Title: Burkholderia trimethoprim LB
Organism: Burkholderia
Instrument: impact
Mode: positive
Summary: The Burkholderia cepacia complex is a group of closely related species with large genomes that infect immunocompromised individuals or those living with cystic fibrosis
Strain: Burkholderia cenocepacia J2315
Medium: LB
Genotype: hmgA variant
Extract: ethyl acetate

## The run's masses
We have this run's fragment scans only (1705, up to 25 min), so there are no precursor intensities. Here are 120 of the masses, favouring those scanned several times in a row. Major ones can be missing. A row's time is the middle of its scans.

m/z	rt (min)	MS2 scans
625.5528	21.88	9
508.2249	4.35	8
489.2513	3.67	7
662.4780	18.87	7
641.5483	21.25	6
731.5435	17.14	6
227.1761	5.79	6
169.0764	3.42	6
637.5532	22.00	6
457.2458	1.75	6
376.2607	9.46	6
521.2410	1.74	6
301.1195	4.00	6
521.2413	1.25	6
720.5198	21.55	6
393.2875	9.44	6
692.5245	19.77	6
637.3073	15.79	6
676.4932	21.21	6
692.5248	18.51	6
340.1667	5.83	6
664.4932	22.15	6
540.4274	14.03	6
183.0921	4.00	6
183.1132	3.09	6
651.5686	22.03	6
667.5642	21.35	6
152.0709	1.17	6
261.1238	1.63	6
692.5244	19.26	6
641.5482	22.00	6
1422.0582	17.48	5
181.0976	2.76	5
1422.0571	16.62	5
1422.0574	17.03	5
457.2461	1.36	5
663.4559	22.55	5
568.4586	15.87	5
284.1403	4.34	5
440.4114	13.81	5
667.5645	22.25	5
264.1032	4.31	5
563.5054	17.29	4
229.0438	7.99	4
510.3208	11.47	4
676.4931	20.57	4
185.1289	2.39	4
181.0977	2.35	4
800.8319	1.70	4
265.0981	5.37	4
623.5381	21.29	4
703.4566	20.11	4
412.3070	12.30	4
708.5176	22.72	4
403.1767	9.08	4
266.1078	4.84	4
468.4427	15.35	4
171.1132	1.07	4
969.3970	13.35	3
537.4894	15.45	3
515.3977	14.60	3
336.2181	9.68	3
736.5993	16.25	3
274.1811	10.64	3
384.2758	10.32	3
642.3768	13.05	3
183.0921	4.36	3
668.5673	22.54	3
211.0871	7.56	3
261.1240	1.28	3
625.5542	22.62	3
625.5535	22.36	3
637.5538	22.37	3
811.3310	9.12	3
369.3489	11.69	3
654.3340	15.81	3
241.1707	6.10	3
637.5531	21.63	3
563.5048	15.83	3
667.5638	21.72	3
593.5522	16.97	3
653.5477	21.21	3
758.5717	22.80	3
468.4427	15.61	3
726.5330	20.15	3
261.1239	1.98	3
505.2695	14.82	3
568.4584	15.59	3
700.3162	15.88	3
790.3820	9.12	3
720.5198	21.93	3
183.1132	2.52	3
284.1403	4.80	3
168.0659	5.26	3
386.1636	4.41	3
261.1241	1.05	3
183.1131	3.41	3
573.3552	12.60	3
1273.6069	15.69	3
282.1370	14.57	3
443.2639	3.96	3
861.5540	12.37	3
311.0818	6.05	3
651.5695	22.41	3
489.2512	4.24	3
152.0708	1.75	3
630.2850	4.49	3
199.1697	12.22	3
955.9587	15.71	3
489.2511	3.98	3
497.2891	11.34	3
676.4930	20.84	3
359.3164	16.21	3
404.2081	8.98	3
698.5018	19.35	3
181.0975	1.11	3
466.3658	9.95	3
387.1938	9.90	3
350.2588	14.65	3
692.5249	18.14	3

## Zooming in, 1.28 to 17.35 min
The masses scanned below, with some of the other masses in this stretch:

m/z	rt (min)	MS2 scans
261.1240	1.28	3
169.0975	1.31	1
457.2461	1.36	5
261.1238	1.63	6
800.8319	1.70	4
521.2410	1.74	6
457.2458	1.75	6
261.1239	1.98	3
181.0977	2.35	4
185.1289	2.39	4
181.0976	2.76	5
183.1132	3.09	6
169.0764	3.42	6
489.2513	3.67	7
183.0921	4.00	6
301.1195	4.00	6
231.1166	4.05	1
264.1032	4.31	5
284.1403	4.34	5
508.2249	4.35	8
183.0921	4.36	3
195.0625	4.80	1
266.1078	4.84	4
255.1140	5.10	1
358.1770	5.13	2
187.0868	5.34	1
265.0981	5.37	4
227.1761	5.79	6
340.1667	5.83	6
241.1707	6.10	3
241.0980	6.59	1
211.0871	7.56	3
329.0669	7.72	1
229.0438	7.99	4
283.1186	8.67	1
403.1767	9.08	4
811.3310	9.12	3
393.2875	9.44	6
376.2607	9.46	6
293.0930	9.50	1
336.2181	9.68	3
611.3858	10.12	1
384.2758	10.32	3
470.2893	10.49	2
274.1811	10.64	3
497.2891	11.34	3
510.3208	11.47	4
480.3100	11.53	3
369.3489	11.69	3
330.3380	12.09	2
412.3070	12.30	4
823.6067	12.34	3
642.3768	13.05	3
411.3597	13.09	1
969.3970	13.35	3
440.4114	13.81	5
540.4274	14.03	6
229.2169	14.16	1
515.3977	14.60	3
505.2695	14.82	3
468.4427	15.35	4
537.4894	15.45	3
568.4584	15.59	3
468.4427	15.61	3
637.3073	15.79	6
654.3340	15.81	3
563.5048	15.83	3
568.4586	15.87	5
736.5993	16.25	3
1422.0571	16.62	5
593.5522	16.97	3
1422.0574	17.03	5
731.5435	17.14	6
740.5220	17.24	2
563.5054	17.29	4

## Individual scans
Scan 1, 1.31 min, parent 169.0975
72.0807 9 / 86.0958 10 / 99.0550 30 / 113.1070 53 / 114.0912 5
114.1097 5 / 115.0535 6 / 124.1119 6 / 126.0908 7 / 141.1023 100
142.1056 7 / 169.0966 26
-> Ion formula C8H13N2O2+; adduct and structure open. (p = 0.99). Likely class: Carboxylic acids and derivatives.
Fragment ions:
169.0966 = C8H13N2O2+ (precursor)
141.1023 = C7H13N2O+ (CO lost)
126.0908 = C7H12NO+ (HNCO lost)
114.0912 = C6H12NO+ (C2HNO lost)
113.1070 = C6H13N2+ (C2O2 lost)
99.0550 = C4H7N2O+ (C4H6O lost)
86.0958 = C5H12N+ (C3HNO2 lost)
72.0807 = C4H10N+ (C4H3NO2 lost)

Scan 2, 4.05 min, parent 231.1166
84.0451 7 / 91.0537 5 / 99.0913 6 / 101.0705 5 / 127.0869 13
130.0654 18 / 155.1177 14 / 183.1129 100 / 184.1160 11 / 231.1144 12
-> Likely 3-(2-methylsulfanylethyl)-6-propan-2-ylpiperazine-2,5-dione, CSCCC1NC(=O)C(C(C)C)NC1=O or a close isomer (C10H18N2O2S, [M+H]+). (p = 0.71). Likely class: Carboximidic acids and derivatives.
Fragment ions:
231.1144 = C10H19N2O2S+ (precursor)
183.1129 = C9H15N2O2+ (CH4S lost)
155.1177 = C8H15N2O+ (C2H4OS lost)
130.0654 = C9H8N+
127.0869 = C6H11N2O+
101.0705 = C4H9N2O+
99.0913 = C5H11N2+
91.0537 = C7H7+
84.0451 = C4H6NO+

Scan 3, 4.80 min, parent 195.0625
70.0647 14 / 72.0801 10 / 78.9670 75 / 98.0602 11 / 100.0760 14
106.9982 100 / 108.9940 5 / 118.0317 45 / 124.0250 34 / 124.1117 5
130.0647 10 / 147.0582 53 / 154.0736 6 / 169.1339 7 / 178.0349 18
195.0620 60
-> Ion formula C6H15N2OS2+; adduct and structure open. (p = 0.99).
Fragment ions:
195.0620 = C6H15N2OS2+ (precursor)
178.0349 = C6H12NOS2+ (NH3 lost)
147.0582 = C5H11N2OS+ (CH4S lost)
124.0250 = C3H10NS2+ (C3H5NO lost)
118.0317 = C4H8NOS+ (C2H7NS lost)
106.9982 = C3H7S2+ (C3H8N2O lost)
100.0760 = C5H10NO+ (CH5NS2 lost)
98.0602 = C5H8NO+
78.9670 = CH3S2+
72.0801 = C4H10N+
70.0647 = C4H8N+

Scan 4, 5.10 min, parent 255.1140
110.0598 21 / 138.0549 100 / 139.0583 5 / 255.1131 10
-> Ion C15H15N2O2+, likely [M+H]+ of C15H14N2O2; structure open. (p = 0.97).
Possible structures for C15H14N2O2 [M+H]+ (probability):
O=C1NCCC=C1CC(=O)c1c[nH]c2ccccc12 9%
Cn1cc(O)c(=O)cc1Cn1cc2ccccc2c1 (in silico) 4%
not listed 87%
Fragment ions:
255.1131 = C15H15N2O2+ (precursor)
138.0549 = C7H8NO2+
110.0598 = C6H8NO+

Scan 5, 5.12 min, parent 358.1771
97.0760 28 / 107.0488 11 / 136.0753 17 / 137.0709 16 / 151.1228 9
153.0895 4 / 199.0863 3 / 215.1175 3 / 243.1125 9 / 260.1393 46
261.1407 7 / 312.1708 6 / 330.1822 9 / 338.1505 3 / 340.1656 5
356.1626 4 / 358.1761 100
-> Ion C19H24N3O4+, likely [M+H]+ of C19H23N3O4; structure open. (p = 0.97).
Fragment ions:
358.1761 = C19H24N3O4+ (precursor)
340.1656 = C19H22N3O3+ (H2O lost)
312.1708 = C18H22N3O2+ (CH2O2 lost)
260.1393 = C14H18N3O2+ (C5H6O2 lost)
243.1125 = C14H15N2O2+
215.1175 = C13H15N2O+
199.0863 = C12H11N2O+
151.1228 = C9H15N2+
137.0709 = C7H9N2O+
136.0753 = C8H10NO+
107.0488 = C7H7O+
97.0760 = C5H9N2+

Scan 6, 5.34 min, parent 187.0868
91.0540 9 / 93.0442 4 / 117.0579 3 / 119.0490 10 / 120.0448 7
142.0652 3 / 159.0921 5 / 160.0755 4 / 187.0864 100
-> Ion formula C11H11N2O+; adduct and structure open. (p = 1.00).
Possible structures for C11H10N2O [M+H]+ (probability):
4-(2-methylpyrimidin-4-yl)phenol, Cc1nccc(-c2ccc(O)cc2)n1 6%
2-(6-methylpyrimidin-4-yl)phenol, Cc1cc(-c2ccccc2O)ncn1 5%
Cc1cnc(-c2ccc(O)cc2)cn1 (in silico) 3%
not listed 86%
Fragment ions:
187.0864 = C11H11N2O+ (precursor)
160.0755 = C10H10NO+ (HCN lost)
159.0921 = C10H11N2+ (CO lost)
142.0652 = C10H8N+ (CH3NO lost)
120.0448 = C7H6NO+ (C4H5N lost)
119.0490 = C8H7O+ (C3H4N2 lost)
117.0579 = C8H7N+•
93.0442 = C5H5N2+ (C6H6O lost)
91.0540 = C7H7+ (C4H4N2O lost)

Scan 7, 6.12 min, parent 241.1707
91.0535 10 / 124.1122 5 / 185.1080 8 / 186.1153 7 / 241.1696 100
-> Ion formula C16H21N2+; adduct and structure open. (p = 0.99).
Fragment ions:
241.1696 = C16H21N2+ (precursor)
186.1153 = C12H14N2+•
185.1080 = C12H13N2+ (C4H8 lost)
124.1122 = C8H14N+
91.0535 = C7H7+

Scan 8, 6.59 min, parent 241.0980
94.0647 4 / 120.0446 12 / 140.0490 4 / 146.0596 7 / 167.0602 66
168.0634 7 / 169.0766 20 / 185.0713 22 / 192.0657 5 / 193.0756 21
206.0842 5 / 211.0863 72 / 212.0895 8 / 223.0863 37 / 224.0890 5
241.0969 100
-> Ion C14H13N2O2+, likely [M+H]+ of C14H12N2O2; structure open. (p = 0.99).
Possible structures for C14H12N2O2 [M+H]+ (probability):
3-hydroxy-1-(9H-pyrido[3,4-b]indol-1-yl)propan-1-one, O=C(CCO)c1nccc2c1[nH]c1ccccc12 (in silico) 19%
not listed 81%
Fragment ions:
241.0969 = C14H13N2O2+ (precursor)
223.0863 = C14H11N2O+ (H2O lost)
211.0863 = C13H11N2O+ (CH2O lost)
193.0756 = C13H9N2+ (CH4O2 lost)
185.0713 = C11H9N2O+ (C3H4O lost)
169.0766 = C11H9N2+ (C3H4O2 lost)
167.0602 = C11H7N2+ (C3H6O2 lost)
146.0596 = C9H8NO+ (C5H5NO lost)
140.0490 = C10H6N+
120.0446 = C7H6NO+
94.0647 = C6H8N+

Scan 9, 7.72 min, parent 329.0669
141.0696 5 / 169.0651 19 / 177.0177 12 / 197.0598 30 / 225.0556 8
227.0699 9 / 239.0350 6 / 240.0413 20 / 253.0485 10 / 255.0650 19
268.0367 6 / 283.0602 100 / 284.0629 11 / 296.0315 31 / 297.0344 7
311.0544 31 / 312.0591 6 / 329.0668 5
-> Ion C17H13O7+, likely [M+H]+ of C17H12O7; structure open. (p = 0.95).
Fragment ions:
329.0668 = C17H13O7+ (precursor)
311.0544 = C17H11O6+ (H2O lost)
283.0602 = C16H11O5+ (CH2O2 lost)
255.0650 = C15H11O4+ (C2H2O3 lost)
253.0485 = C15H9O4+ (C2H4O3 lost)
240.0413 = C14H8O4+•
227.0699 = C14H11O3+
197.0598 = C13H9O2+
177.0177 = C9H5O4+
169.0651 = C12H9O+
141.0696 = C11H9+

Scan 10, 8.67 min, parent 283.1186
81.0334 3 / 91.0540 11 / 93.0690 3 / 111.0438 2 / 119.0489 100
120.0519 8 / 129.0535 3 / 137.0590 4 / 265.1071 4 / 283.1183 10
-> Best formula C14H18O6 as [M+H]+; not identified further.
Fragment ions:
283.1183 = C14H19O6+ (precursor)
119.0489 = C8H7O+
91.0540 = C7H7+

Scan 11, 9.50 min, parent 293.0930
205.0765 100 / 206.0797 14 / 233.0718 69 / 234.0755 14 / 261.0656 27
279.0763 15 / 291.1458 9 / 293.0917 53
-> Ion C17H13N2O3+, likely [M+H]+ of C17H12N2O3; structure open. (p = 0.98).
Possible structures for C17H12N2O3 [M+H]+ (probability):
Phaitanthrin e, COC(=O)c1c2ccccc2n2c(=O)c3ccccc3[nH]c12 8%
COC(=O)c1cc(O)c2nccc3c2c1Nc1ccccc1-3 (in silico) 7%
COC(=O)c1cccc2c1[nH]c1c(=O)c3ccccc3[nH]c12 6%
methyl 1-(furan-3-yl)-9H-pyrido[3,4-b]indole-3-carboxylate, COC(=O)c1cc2c([nH]c3ccccc32)c(-c2ccoc2)n1 4%
not listed 75%
Fragment ions:
293.0917 = C17H13N2O3+ (precursor)
279.0763 = C16H11N2O3+ (CH2 lost)
261.0656 = C16H9N2O2+ (CH4O lost)
205.0765 = C14H9N2+ (C3H4O3 lost)

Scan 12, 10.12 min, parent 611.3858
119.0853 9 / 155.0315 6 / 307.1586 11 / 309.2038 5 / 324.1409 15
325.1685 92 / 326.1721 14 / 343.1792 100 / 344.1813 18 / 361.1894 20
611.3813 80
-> Low-mass fragments fit 119.0853 C9H11+. Formula candidates: C31H55N4O6S+, score 0.08.

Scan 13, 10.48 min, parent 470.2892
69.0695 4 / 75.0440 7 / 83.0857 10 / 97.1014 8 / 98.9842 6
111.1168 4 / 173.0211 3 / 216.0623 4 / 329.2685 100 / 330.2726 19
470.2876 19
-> Ion formula C21H45NO8P+; adduct and structure open. (p = 0.96). Likely class: Glycerophospholipids.
Fragment ions:
470.2876 = C21H45NO8P+ (precursor)
329.2685 = C19H37O4+
111.1168 = C8H15+
98.9842 = H4O4P+
97.1014 = C7H13+
83.0857 = C6H11+
75.0440 = C3H7O2+
69.0695 = C5H9+

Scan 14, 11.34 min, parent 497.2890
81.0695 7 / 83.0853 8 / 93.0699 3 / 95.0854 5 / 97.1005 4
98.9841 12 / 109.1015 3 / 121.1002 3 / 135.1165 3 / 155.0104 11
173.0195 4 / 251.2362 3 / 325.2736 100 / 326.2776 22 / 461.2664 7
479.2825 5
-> Ion C23H46O9P+, likely [M+H]+ of C23H45O9P; structure open. (p = 1.00). Likely class: Glycerophospholipids.
Fragment ions:
461.2664 = C23H42O7P+ (2 H2O lost)
325.2736 = C20H37O3+
155.0104 = C3H8O5P+
98.9841 = H4O4P+
97.1005 = C7H13+
95.0854 = C7H11+
83.0853 = C6H11+
81.0695 = C6H9+

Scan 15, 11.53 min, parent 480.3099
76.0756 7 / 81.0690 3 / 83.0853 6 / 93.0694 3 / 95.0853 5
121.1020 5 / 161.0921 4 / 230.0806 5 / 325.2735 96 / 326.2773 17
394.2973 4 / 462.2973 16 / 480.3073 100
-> Ion C23H47NO7P+, likely [M+H]+ of C23H46NO7P; structure open. (p = 0.99). Likely class: Glycerophospholipids.
Possible structures for C23H46NO7P [M+H]+ (probability):
CCCCCCCC=CCCCCCCCC(=O)OCC(O)COP(=O)(O)OCCNC (in silico) 15%
CCCCCCC1CC1CCCCCCCC(=O)OCC(O)COP(=O)(O)OCCNC (in silico) 4%
not listed 81%
Fragment ions:
480.3073 = C23H47NO7P+ (precursor)
462.2973 = C23H45NO6P+ (H2O lost)
325.2735 = C20H37O3+
121.1020 = C9H13+
95.0853 = C7H11+
83.0853 = C6H11+
76.0756 = C3H10NO+

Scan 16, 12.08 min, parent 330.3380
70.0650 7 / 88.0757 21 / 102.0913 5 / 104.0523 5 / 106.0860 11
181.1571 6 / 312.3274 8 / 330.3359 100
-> Ion formula C20H44NO2+; adduct and structure open. (p = 1.00)

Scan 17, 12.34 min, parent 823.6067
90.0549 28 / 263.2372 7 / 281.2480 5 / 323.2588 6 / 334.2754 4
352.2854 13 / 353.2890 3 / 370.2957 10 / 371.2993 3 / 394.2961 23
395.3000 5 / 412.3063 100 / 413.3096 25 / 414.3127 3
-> Ion formula C46H83N2O10+; adduct and structure open. (p = 0.92).
Fragment ions:
412.3063 = C23H42NO5+
394.2961 = C23H40NO4+
370.2957 = C21H40NO4+
352.2854 = C21H38NO3+
323.2588 = C20H35O3+
281.2480 = C18H33O2+
263.2372 = C18H31O+
90.0549 = C3H8NO2+

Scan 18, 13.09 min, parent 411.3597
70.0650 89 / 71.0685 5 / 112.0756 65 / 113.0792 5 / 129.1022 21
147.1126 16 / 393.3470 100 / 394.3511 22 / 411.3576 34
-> Ion C24H47N2O3+, likely [M+H]+ of C24H46N2O3; structure open. (p = 0.72).
Fragment ions:
411.3576 = C24H47N2O3+ (precursor)
393.3470 = C24H45N2O2+ (H2O lost)
147.1126 = C6H15N2O2+
129.1022 = C6H13N2O+
112.0756 = C6H10NO+
70.0650 = C4H8N+

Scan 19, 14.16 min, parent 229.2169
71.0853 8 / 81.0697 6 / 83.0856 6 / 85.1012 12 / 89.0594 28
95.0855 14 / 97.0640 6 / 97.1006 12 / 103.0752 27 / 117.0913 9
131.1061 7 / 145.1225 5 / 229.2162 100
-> Ion formula C14H29O2+; adduct and structure open. (p = 1.00).
Fragment ions:
229.2162 = C14H29O2+ (precursor)
145.1225 = C8H17O2+ (C6H12 lost)
131.1061 = C7H15O2+ (C7H14 lost)
117.0913 = C6H13O2+
103.0752 = C5H11O2+
97.1006 = C7H13+
97.0640 = C6H9O+
95.0855 = C7H11+
85.1012 = C6H13+
83.0856 = C6H11+
81.0697 = C6H9+
71.0853 = C5H11+

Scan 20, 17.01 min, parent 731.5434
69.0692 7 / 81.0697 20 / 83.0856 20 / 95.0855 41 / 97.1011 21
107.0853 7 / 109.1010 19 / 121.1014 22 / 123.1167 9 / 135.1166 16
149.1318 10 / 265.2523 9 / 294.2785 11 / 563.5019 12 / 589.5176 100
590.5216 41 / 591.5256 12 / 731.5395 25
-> Low-mass fragments fit 149.1318 C11H17+, 135.1166 C10H15+, 123.1167 C9H15+, 121.1014 C9H13+, 109.1010 C8H13+, 107.0853 C8H11+, 97.1011 C7H13+, 95.0855 C7H11+, 83.0856 C6H11+, 81.0697 C6H9+, 69.0692 C5H9+. Formula candidates: C39H75N2O10+, score 0.17.

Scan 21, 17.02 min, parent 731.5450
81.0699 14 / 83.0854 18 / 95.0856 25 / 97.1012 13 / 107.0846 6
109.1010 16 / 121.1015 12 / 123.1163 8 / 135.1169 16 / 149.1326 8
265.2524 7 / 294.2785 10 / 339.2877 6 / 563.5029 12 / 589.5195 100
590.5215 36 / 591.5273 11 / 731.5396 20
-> Low-mass fragments fit 149.1326 C11H17+, 135.1169 C10H15+, 123.1163 C9H15+, 121.1015 C9H13+, 109.1010 C8H13+, 97.1012 C7H13+, 95.0856 C7H11+, 83.0854 C6H11+, 81.0699 C6H9+.

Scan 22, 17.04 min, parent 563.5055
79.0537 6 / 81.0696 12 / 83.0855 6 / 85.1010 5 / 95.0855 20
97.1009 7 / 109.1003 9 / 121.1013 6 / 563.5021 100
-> Ion C36H67O4+, likely [M+H-H2O]+ of C36H68O5; structure open. (p = 0.89).
Fragment ions:
563.5021 = C36H67O4+ (precursor)
121.1013 = C9H13+
109.1003 = C8H13+
97.1009 = C7H13+
95.0855 = C7H11+
85.1010 = C6H13+
83.0855 = C6H11+
81.0696 = C6H9+
79.0537 = C6H7+

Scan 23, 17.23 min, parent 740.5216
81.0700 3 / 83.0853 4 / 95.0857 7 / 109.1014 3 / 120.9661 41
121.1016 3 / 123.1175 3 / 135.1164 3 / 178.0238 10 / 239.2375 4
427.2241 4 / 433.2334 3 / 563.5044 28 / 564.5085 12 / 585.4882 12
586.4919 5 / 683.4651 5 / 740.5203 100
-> Ion formula C39H76NNaO8P+; adduct and structure open. (p = 0.98). Likely class: Glycerophospholipids.
Fragment ions:
740.5203 = C39H76NNaO8P+ (precursor)
585.4882 = C38H65O4+
563.5044 = C36H67O4+
239.2375 = C16H31O+
178.0238 = C3H10NNaO4P+
135.1164 = C10H15+
123.1175 = C9H15+
121.1016 = C9H13+
109.1014 = C8H13+
95.0857 = C7H11+
83.0853 = C6H11+
81.0700 = C6H9+

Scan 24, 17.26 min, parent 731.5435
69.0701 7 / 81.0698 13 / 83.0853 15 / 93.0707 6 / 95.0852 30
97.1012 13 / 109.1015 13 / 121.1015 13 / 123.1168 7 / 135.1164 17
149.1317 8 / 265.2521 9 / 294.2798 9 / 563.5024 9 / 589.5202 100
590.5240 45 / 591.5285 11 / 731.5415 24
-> Low-mass fragments fit 149.1317 C11H17+, 135.1164 C10H15+, 123.1168 C9H15+, 121.1015 C9H13+, 109.1015 C8H13+, 97.1012 C7H13+, 95.0852 C7H11+, 83.0853 C6H11+, 81.0698 C6H9+, 69.0701 C5H9+. Formula candidates: C39H75N2O10+, score 0.19.

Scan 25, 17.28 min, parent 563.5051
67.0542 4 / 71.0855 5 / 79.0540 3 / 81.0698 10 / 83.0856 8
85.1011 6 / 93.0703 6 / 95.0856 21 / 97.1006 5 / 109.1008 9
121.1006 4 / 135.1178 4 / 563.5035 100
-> Ion formula probably C36H67O4+. (p = 0.63).
Fragment ions:
563.5035 = C36H67O4+ (precursor)
121.1006 = C9H13+
109.1008 = C8H13+
97.1006 = C7H13+
95.0856 = C7H11+
93.0703 = C7H9+
85.1011 = C6H13+
83.0856 = C6H11+
81.0698 = C6H9+
79.0540 = C6H7+
71.0855 = C5H11+
67.0542 = C5H7+

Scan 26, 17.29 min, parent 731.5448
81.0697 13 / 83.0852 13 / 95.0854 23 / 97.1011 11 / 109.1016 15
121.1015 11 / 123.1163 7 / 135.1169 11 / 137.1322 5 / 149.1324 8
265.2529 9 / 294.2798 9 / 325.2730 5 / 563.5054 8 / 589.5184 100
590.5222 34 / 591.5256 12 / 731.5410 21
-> Ion formula probably C40H77NO8P+. The selected precursor is its M+1 isotope peak. (p = 0.79)

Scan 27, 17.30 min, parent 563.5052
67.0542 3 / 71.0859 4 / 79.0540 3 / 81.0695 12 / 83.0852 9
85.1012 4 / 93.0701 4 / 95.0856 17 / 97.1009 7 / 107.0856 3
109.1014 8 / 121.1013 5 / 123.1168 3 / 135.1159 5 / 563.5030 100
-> Ion formula probably C36H67O4+. (p = 0.63).
Fragment ions:
563.5030 = C36H67O4+ (precursor)
135.1159 = C10H15+
123.1168 = C9H15+
121.1013 = C9H13+
109.1014 = C8H13+
107.0856 = C8H11+
97.1009 = C7H13+
95.0856 = C7H11+
93.0701 = C7H9+
85.1012 = C6H13+
83.0852 = C6H11+
81.0695 = C6H9+
79.0540 = C6H7+
71.0859 = C5H11+
67.0542 = C5H7+

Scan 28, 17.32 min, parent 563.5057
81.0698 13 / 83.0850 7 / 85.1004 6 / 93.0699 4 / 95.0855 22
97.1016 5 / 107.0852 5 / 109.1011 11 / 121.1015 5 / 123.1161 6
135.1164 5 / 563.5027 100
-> Ion formula probably C36H67O4+. (p = 0.63).
Fragment ions:
563.5027 = C36H67O4+ (precursor)
135.1164 = C10H15+
123.1161 = C9H15+
121.1015 = C9H13+
109.1011 = C8H13+
107.0852 = C8H11+
97.1016 = C7H13+
95.0855 = C7H11+
93.0699 = C7H9+
85.1004 = C6H13+
83.0850 = C6H11+
81.0698 = C6H9+

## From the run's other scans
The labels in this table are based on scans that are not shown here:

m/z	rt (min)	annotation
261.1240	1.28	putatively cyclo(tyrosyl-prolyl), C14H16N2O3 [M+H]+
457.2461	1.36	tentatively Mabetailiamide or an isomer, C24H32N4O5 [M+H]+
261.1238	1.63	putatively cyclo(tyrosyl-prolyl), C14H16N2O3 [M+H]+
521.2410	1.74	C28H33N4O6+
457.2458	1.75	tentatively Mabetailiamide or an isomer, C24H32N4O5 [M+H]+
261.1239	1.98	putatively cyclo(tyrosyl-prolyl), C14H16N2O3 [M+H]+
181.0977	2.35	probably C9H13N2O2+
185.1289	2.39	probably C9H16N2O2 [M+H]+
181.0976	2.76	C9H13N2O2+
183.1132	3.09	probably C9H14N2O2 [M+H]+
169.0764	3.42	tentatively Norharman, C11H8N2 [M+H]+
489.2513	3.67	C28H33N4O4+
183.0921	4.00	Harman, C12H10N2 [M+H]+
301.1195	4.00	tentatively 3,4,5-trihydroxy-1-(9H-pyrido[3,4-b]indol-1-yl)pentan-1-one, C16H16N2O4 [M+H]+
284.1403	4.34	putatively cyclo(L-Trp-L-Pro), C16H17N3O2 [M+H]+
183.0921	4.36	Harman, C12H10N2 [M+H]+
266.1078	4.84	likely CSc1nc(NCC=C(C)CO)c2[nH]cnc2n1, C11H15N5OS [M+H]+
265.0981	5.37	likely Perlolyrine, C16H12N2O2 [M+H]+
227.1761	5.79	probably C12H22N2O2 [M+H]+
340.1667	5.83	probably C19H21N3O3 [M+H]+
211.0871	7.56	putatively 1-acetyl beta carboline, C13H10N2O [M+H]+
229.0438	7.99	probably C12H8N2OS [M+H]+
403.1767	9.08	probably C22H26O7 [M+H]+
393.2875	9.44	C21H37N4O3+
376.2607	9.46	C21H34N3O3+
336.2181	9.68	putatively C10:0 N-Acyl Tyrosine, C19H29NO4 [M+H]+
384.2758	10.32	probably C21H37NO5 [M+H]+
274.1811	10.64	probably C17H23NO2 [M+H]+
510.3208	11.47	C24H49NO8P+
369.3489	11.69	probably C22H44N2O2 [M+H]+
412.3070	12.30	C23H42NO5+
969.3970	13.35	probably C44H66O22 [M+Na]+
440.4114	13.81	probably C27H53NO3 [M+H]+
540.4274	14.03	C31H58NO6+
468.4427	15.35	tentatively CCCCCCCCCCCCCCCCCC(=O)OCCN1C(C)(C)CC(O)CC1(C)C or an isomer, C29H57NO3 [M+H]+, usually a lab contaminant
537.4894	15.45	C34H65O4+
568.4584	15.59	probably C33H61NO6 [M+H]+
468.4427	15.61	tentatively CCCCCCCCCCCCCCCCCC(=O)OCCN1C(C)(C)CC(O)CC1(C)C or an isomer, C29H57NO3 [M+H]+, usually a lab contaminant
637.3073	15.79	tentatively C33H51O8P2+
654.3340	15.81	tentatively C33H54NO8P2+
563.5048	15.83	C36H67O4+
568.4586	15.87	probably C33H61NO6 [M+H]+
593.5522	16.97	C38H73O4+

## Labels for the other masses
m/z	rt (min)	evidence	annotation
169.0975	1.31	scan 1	C8H13N2O2+
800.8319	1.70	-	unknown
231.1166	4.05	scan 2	likely 3-(2-methylsulfanylethyl)-6-propan-2-ylpiperazine-2,5-dione or an isomer, C10H18N2O2S [M+H]+
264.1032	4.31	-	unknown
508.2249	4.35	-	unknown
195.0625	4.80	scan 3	C6H15N2OS2+
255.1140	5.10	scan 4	probably C15H14N2O2 [M+H]+
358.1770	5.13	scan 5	probably C19H23N3O4 [M+H]+
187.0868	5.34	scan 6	C11H11N2O+
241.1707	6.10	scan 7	C16H21N2+
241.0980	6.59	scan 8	probably C14H12N2O2 [M+H]+
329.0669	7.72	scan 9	probably C17H12O7 [M+H]+
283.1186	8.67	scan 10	probably C14H18O6 [M+H]+
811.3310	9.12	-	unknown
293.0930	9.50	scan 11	probably C17H12N2O3 [M+H]+
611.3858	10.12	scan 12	unknown
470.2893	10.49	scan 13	C21H45NO8P+
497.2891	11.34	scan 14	probably C23H45O9P [M+H]+
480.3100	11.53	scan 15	probably C23H46NO7P [M+H]+
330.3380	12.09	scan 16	C20H44NO2+
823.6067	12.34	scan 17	C46H83N2O10+
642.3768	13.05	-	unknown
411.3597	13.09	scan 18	probably C24H46N2O3 [M+H]+
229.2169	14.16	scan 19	C14H29O2+
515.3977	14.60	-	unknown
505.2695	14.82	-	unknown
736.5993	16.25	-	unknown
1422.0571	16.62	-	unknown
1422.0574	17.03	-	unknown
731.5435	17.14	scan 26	perhaps an isotope peak of C40H77NO8P+
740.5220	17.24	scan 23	C39H76NNaO8P+
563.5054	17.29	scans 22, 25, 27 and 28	probably C36H68O5 [M+H-H2O]+